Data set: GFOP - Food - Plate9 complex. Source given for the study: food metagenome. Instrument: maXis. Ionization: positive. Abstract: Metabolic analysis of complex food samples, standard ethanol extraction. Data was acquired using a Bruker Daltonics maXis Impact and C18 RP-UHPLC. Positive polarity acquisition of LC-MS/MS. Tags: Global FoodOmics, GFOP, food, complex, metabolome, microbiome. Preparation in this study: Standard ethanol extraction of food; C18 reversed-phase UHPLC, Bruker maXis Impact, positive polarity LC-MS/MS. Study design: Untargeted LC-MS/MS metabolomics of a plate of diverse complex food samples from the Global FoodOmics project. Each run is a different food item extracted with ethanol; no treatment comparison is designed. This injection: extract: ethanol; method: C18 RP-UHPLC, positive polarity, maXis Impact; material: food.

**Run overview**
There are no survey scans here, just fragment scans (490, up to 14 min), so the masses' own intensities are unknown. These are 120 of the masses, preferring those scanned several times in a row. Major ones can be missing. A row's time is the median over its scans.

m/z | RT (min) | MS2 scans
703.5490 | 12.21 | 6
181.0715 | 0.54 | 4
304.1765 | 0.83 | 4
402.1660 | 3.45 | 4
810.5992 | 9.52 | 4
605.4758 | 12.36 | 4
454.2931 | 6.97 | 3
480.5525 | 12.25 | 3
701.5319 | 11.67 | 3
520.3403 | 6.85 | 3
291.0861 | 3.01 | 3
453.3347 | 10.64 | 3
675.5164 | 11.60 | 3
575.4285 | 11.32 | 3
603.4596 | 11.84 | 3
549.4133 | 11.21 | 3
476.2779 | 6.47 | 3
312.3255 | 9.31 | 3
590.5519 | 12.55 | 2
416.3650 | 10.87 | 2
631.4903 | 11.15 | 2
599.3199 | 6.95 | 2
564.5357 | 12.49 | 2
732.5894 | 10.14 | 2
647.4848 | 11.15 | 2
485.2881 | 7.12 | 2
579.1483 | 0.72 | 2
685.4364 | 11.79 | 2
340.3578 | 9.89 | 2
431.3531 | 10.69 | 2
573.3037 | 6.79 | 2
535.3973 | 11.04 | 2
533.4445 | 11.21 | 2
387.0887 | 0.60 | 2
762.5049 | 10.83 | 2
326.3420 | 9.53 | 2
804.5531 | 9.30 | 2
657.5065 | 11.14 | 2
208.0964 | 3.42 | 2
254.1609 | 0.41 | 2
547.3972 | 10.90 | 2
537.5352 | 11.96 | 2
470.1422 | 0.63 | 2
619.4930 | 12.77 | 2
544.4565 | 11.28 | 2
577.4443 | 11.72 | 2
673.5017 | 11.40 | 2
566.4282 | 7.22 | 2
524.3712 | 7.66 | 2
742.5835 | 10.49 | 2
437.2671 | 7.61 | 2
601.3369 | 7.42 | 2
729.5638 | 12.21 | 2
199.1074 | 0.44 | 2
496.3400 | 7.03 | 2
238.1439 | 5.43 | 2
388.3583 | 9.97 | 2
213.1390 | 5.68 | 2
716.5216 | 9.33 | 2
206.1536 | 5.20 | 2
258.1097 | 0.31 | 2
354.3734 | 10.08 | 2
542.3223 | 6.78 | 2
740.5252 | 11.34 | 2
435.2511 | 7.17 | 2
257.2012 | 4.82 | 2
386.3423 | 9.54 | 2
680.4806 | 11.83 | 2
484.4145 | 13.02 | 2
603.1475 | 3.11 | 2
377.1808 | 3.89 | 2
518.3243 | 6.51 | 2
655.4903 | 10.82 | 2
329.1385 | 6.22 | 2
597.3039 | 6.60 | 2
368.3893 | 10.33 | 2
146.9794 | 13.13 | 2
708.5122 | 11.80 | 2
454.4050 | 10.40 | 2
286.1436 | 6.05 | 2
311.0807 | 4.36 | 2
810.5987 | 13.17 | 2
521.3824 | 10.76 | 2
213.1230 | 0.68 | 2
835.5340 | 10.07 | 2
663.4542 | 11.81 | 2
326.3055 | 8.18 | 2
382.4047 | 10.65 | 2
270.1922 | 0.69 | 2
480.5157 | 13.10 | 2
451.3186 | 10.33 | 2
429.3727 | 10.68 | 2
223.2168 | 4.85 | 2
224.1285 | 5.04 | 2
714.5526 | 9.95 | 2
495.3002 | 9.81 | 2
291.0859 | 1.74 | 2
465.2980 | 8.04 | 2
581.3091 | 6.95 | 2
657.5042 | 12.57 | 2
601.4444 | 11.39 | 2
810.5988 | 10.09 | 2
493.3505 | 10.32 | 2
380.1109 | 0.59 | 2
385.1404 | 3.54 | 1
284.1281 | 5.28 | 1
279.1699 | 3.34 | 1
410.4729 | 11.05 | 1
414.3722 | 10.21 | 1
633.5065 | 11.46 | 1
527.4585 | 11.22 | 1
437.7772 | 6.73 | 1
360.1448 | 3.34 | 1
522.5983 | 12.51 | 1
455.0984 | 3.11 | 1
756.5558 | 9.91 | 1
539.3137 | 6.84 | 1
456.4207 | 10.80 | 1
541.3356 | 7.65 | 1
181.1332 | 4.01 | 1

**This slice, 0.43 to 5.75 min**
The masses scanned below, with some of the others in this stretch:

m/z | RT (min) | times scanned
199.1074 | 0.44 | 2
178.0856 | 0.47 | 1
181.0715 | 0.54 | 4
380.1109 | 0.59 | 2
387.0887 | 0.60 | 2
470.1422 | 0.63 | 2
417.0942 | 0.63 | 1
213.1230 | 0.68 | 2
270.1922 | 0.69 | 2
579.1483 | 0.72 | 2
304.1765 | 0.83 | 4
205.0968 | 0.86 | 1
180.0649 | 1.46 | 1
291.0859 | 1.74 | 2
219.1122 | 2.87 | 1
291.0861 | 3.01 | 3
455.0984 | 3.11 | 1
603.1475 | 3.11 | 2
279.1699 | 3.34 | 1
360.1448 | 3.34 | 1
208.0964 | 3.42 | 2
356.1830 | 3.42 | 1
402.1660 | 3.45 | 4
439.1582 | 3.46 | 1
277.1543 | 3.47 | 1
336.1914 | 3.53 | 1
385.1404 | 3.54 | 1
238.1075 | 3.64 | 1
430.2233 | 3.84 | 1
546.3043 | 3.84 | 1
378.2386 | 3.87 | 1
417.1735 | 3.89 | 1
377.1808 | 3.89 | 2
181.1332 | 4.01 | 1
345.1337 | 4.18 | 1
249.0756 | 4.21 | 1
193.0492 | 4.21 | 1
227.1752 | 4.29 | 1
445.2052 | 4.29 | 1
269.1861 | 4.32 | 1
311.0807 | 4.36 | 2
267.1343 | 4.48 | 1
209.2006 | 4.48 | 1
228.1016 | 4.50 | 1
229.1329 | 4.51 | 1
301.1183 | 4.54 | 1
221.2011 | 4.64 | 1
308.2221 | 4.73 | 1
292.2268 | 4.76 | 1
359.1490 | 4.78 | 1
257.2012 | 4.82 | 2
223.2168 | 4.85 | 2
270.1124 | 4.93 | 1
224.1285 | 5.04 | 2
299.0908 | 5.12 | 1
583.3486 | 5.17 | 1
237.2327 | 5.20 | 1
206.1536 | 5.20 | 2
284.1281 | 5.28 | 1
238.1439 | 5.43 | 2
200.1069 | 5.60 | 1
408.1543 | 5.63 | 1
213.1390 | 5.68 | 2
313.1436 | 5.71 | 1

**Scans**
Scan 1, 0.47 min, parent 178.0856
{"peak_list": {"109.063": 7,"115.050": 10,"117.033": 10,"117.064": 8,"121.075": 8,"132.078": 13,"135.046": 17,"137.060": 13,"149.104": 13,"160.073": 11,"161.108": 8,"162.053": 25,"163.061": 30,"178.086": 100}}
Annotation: Mass differences fit H2O to 160.073. Tentative composition C10H12NO2+. This spectrum alone may not be enough to confirm it.

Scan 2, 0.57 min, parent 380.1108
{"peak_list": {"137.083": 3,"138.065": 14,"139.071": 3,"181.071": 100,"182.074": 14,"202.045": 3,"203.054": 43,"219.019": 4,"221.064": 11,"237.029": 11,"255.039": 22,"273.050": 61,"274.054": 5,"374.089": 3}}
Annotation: Small ions: 138.065 C6H8N3O+. Formula candidates: C17H14N7O4+, score 0.08. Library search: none.

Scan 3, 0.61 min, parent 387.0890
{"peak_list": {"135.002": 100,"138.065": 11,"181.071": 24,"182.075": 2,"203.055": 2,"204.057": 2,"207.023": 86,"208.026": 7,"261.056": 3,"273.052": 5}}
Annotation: Mass differences fit C6H12O6 to 207.023. Small ions: 138.065 C6H8N3O+. Formula: undetermined. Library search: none.

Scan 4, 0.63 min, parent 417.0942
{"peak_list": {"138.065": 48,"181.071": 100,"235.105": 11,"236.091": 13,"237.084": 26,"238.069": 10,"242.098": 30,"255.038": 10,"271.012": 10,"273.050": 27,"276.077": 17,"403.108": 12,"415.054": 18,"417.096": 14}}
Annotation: Small ions: 138.065 C6H8N3O+. Formula: undetermined. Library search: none.

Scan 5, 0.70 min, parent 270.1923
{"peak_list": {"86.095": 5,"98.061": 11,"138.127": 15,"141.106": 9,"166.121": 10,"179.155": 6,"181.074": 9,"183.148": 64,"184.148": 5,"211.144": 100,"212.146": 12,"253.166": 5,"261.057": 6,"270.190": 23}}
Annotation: Tentatively cyclo(L-Leu-Arg), CC(C)CC1NC(=O)C(CCCNC(=N)N)NC1=O or a related isomer (C12H23N5O2, [M+H]+). Confidence 0.51. Likely class: Carboxylic acids and derivatives. A better scan would help confirm this.
Possible structures for C12H23N5O2 [M+H]+ (probability):
- cyclo(L-Leu-Arg), CC(C)CC1NC(=O)C(CCCNC(=N)N)NC1=O, p=0.39
- CCC(C)C1NC(=O)C(CCCNC(=N)N)NC1=O (in silico), p=0.06
- not listed, p=0.55

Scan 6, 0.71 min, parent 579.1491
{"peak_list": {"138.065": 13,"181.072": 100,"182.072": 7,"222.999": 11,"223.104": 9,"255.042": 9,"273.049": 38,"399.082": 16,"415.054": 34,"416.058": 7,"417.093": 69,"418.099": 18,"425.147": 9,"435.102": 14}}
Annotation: Mass differences fit C6H10O5 to 417.093, C6H12O6 to 399.082. Small ions: 138.065 C6H8N3O+. Formula: undetermined. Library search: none.

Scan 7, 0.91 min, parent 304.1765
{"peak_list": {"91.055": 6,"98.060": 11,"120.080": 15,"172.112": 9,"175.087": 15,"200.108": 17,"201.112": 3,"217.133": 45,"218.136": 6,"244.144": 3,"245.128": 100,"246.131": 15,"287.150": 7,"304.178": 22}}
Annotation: Fragments: 245.128 C14H17N2O2+, 217.133 C13H17N2O+, 175.087 C10H11N2O+, 172.112 C12H14N+, 120.080 C8H10N+, 98.060 C5H8NO+. Likely N=C(N)NCCCC1NC(=O)C(Cc2ccccc2)NC1=O or a close isomer (C15H21N5O2, [M+H]+). Confidence 0.74.

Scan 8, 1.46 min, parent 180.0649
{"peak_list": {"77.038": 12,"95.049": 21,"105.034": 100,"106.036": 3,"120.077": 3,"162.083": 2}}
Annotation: Small ions: 95.049 C6H7O+, 77.038 C6H5+. Formula: undetermined. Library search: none.

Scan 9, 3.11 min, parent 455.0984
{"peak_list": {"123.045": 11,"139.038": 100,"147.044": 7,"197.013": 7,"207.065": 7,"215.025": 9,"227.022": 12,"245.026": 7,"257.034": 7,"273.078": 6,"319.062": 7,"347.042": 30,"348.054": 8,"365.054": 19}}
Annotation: Formula: undetermined. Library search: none.

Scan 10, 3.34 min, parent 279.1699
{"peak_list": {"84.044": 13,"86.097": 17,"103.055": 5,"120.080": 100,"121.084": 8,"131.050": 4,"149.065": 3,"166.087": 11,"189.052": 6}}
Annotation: Peaks explained: 120.080 C8H10N+, 86.097 C5H12N+, 84.044 C4H6NO+. Tentatively H-Phe-Leu-OH, CC(C)CC(NC(=O)C(N)Cc1ccccc1)C(=O)O or a related isomer (C15H22N2O3, [M+H]+). Confidence 0.54. Likely class: Carboxylic acids and derivatives.

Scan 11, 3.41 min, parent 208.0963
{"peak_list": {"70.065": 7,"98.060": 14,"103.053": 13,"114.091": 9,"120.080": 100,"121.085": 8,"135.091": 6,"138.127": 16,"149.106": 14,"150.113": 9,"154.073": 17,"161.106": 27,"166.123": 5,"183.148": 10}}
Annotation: Assigned product ions: 120.080 C8H10N+, 103.053 C8H7+, 98.060 C5H8NO+, 70.065 C4H8N+. Likely N-acetylphenylalanine, CC(=O)NC(Cc1ccccc1)C(=O)O (C11H13NO3, [M+H]+). Confidence 0.73.
Possible structures for C11H13NO3 [M+H]+ (probability):
- N-acetylphenylalanine, CC(=O)NC(Cc1ccccc1)C(=O)O, p=0.73
- not listed, p=0.27

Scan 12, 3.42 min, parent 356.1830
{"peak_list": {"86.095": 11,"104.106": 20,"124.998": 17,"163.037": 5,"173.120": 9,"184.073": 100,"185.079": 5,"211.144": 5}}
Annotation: Assigned product ions: 184.073 C5H15NO4P+, 104.106 C5H14NO+, 86.095 C5H12N+. Probably LPC 6:0, C14H30NO7P, as [M+H]+. Confidence 0.75.

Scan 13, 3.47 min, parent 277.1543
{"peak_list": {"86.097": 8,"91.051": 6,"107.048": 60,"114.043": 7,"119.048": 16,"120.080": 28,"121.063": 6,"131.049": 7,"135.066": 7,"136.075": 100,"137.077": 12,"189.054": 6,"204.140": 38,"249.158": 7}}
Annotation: Assigned ions: 136.075 C8H10NO+, 107.048 C7H7O+. Tentatively Cyclo(Tyr-Leu), CC(C)CC1NC(=O)C(Cc2ccc(O)cc2)NC1=O or a related isomer (C15H20N2O3, [M+H]+). Confidence 0.58.

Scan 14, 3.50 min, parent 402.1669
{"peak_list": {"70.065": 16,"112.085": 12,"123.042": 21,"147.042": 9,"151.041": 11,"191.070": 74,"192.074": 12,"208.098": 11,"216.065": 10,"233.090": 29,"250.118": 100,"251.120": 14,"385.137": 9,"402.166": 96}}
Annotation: Peaks explained: 250.118 C12H16N3O3+, 191.070 C11H11O3+. Likely formula C20H23N3O6 ([M+H]+, ion C20H24N3O6+). Confidence 0.77.

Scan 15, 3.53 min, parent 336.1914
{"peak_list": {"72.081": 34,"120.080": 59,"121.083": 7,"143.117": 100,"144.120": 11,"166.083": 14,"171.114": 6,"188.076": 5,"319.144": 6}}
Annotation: Assigned product ions: 143.117 C7H15N2O+, 120.080 C8H10N+, 72.081 C4H10N+. Tentatively Ala-Val-Phe, CC(N)C(=O)NC(C(=O)NC(Cc1ccccc1)C(=O)O)C(C)C or a related isomer (C17H25N3O4, [M+H]+). Confidence 0.53.
Possible structures for C17H25N3O4 [M+H]+ (probability):
- Ala-Val-Phe, CC(N)C(=O)NC(C(=O)NC(Cc1ccccc1)C(=O)O)C(C)C, p=0.25
- Val-Ala-Phe, CC(NC(=O)C(N)C(C)C)C(=O)NC(Cc1ccccc1)C(=O)O, p=0.07
- not listed, p=0.68

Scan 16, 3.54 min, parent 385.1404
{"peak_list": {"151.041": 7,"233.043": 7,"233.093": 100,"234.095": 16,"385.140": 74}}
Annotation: Tentative composition C20H21N2O6+. This ion alone may not settle the call.

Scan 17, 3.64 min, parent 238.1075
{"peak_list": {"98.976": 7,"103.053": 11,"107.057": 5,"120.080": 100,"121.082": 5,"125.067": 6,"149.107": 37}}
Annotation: Tentatively N-lactoyl-phenylalanine, CC(O)C(=O)NC(Cc1ccccc1)C(=O)O (C12H15NO4, [M+H]+). This spectrum alone may not be enough to confirm it. Confidence 0.55.
Possible structures for C12H15NO4 [M+H]+ (probability):
- N-lactoyl-phenylalanine, CC(O)C(=O)NC(Cc1ccccc1)C(=O)O, p=0.55
- not listed, p=0.45

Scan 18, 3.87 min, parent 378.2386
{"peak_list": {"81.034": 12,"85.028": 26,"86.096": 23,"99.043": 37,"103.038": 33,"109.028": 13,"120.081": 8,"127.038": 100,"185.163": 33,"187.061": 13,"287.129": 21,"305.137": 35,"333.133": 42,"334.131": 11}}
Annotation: Fragments: 185.163 C10H21N2O+, 127.038 C6H7O3+, 103.038 C4H7O3+, 99.043 C5H7O2+, 86.096 C5H12N+, 85.028 C4H5O2+. Tentative composition C20H32N3O4+. Confidence 0.61.

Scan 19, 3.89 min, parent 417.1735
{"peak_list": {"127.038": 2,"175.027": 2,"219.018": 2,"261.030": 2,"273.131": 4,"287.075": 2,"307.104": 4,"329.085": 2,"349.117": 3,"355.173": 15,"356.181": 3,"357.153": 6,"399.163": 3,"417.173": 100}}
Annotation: Peaks explained: 357.153 C17H25O8+, 355.173 C16H28NaO7+, 127.038 C6H7O3+. Tentatively CCCC(C)OC1OC(COC(=O)CC(C)(O)CC(=O)O)C(O)C(O)C1O or a related isomer (C17H30O10, [M+Na]+). Confidence 0.52.

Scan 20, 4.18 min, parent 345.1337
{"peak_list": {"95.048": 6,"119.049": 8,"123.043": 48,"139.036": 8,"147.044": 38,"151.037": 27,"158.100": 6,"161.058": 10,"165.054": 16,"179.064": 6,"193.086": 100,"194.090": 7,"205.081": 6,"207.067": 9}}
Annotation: Likely formula C19H20O6 ([M+H]+, ion C19H21O6+). Confidence 0.81.

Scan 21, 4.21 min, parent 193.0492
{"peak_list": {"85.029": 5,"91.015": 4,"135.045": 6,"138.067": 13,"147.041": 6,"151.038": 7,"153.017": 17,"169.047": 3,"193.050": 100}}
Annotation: Mass differences fit C2H2O to 151.038. Tentative composition C10H9O4+. This spectrum alone may not be enough to confirm it.

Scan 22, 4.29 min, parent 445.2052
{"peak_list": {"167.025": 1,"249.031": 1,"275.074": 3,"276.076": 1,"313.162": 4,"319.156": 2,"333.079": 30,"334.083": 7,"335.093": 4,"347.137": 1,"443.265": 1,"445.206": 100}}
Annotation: Mass differences fit C5H8O4 to 313.162. Formula candidates: C25H33O5S+, score 0.14. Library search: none.

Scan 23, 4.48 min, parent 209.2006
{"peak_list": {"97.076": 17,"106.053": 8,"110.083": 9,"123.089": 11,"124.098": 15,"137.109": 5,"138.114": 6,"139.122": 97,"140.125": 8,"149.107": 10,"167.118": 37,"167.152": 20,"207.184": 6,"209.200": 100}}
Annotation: Mass differences fit C3H6 to 167.152. Tentative composition C13H25N2+. This spectrum alone may not be enough to confirm it. Confidence 0.54.

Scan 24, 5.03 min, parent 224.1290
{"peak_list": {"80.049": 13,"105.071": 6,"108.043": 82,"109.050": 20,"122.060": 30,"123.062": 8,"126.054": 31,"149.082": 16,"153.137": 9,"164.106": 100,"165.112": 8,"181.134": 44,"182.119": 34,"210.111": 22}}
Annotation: Mass differences fit C2H4O2 to 164.106. Small ions: 164.106 C10H14NO+, 122.060 C7H8NO+, 80.049 C5H6N+. Formula: undetermined. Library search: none.

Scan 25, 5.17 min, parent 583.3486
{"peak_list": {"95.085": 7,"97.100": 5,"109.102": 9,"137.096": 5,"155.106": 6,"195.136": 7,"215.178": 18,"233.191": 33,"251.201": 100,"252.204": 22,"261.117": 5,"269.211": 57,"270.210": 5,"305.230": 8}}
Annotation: Small ions: 155.106 C9H15O2+, 95.085 C7H11+. Formula: undetermined. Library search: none.

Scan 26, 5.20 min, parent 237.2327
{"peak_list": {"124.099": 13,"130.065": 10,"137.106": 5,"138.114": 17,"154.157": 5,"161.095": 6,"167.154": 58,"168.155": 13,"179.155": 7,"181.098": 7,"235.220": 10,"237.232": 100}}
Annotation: Formula candidates: C15H29N2+, score 0.62. If right, neutral C15H28N2, [M+H]+. Assuming C15H29N2+: peaks explained: 167.154 C10H19N2+, 137.106 C8H13N2+. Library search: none.

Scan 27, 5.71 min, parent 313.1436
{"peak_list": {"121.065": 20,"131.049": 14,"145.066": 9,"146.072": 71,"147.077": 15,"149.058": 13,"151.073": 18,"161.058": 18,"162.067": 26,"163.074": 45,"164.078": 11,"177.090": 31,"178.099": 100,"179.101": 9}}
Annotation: Assigned ions: 177.090 C11H13O2+, 161.058 C10H9O2+, 121.065 C8H9O+. Composition C19H21O4+; not identified further.

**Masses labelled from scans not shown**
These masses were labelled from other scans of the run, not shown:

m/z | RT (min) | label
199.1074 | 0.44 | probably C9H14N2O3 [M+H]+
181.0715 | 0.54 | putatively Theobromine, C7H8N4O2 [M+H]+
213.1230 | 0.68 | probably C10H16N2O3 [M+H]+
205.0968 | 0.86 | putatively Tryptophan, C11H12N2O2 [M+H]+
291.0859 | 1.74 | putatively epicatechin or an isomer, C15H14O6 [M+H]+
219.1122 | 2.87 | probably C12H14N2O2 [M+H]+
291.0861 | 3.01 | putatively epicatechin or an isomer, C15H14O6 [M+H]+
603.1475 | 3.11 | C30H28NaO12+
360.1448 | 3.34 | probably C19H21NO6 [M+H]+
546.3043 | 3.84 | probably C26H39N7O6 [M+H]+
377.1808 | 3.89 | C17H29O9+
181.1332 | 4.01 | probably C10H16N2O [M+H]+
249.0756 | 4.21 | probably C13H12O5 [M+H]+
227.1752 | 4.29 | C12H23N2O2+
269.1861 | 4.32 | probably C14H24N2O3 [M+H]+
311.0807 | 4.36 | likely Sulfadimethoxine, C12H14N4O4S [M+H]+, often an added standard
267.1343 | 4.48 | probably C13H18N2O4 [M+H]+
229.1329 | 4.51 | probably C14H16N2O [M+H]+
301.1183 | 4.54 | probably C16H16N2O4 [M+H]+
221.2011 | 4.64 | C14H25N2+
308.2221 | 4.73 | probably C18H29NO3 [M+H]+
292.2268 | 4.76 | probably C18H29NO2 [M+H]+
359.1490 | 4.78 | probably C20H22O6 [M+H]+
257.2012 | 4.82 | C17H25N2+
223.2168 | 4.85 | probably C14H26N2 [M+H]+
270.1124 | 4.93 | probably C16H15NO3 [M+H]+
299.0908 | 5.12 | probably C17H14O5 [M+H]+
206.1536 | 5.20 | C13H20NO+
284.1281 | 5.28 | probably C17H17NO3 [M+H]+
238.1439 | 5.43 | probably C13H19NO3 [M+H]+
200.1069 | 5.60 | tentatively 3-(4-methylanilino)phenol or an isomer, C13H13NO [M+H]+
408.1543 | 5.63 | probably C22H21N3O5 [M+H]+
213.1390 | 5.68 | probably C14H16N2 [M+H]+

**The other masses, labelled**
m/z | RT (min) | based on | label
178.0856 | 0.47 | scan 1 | tentatively C10H12NO2+
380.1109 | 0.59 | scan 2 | not assigned
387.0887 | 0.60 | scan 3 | not assigned
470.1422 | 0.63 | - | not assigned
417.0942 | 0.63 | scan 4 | not assigned
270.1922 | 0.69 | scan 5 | tentatively cyclo(L-Leu-Arg) or an isomer, C12H23N5O2 [M+H]+
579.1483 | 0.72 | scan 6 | not assigned
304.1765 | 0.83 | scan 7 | likely N=C(N)NCCCC1NC(=O)C(Cc2ccccc2)NC1=O or an isomer, C15H21N5O2 [M+H]+
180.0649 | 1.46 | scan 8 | not assigned
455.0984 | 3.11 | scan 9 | not assigned
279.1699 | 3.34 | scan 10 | tentatively H-Phe-Leu-OH or an isomer, C15H22N2O3 [M+H]+
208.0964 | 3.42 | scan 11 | likely N-acetylphenylalanine, C11H13NO3 [M+H]+
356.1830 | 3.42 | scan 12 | likely LPC 6:0, C14H30NO7P [M+H]+
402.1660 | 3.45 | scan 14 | probably C20H23N3O6 [M+H]+
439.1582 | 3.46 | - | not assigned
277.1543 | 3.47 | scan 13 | tentatively Cyclo(Tyr-Leu) or an isomer, C15H20N2O3 [M+H]+
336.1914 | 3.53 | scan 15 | tentatively Ala-Val-Phe or an isomer, C17H25N3O4 [M+H]+
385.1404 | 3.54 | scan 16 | tentatively C20H21N2O6+
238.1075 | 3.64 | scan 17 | tentatively N-lactoyl-phenylalanine, C12H15NO4 [M+H]+
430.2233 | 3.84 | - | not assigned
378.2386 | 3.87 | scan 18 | tentatively C20H32N3O4+
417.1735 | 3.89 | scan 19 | tentatively CCCC(C)OC1OC(COC(=O)CC(C)(O)CC(=O)O)C(O)C(O)C1O or an isomer, C17H30O10 [M+Na]+
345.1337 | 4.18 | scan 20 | probably C19H20O6 [M+H]+
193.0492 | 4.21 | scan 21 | tentatively C10H9O4+
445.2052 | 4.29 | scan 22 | not assigned
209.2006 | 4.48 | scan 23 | tentatively C13H25N2+
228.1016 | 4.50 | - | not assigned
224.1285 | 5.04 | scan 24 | not assigned
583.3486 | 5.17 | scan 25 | not assigned
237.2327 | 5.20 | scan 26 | not assigned
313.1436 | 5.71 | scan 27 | probably C19H21O4+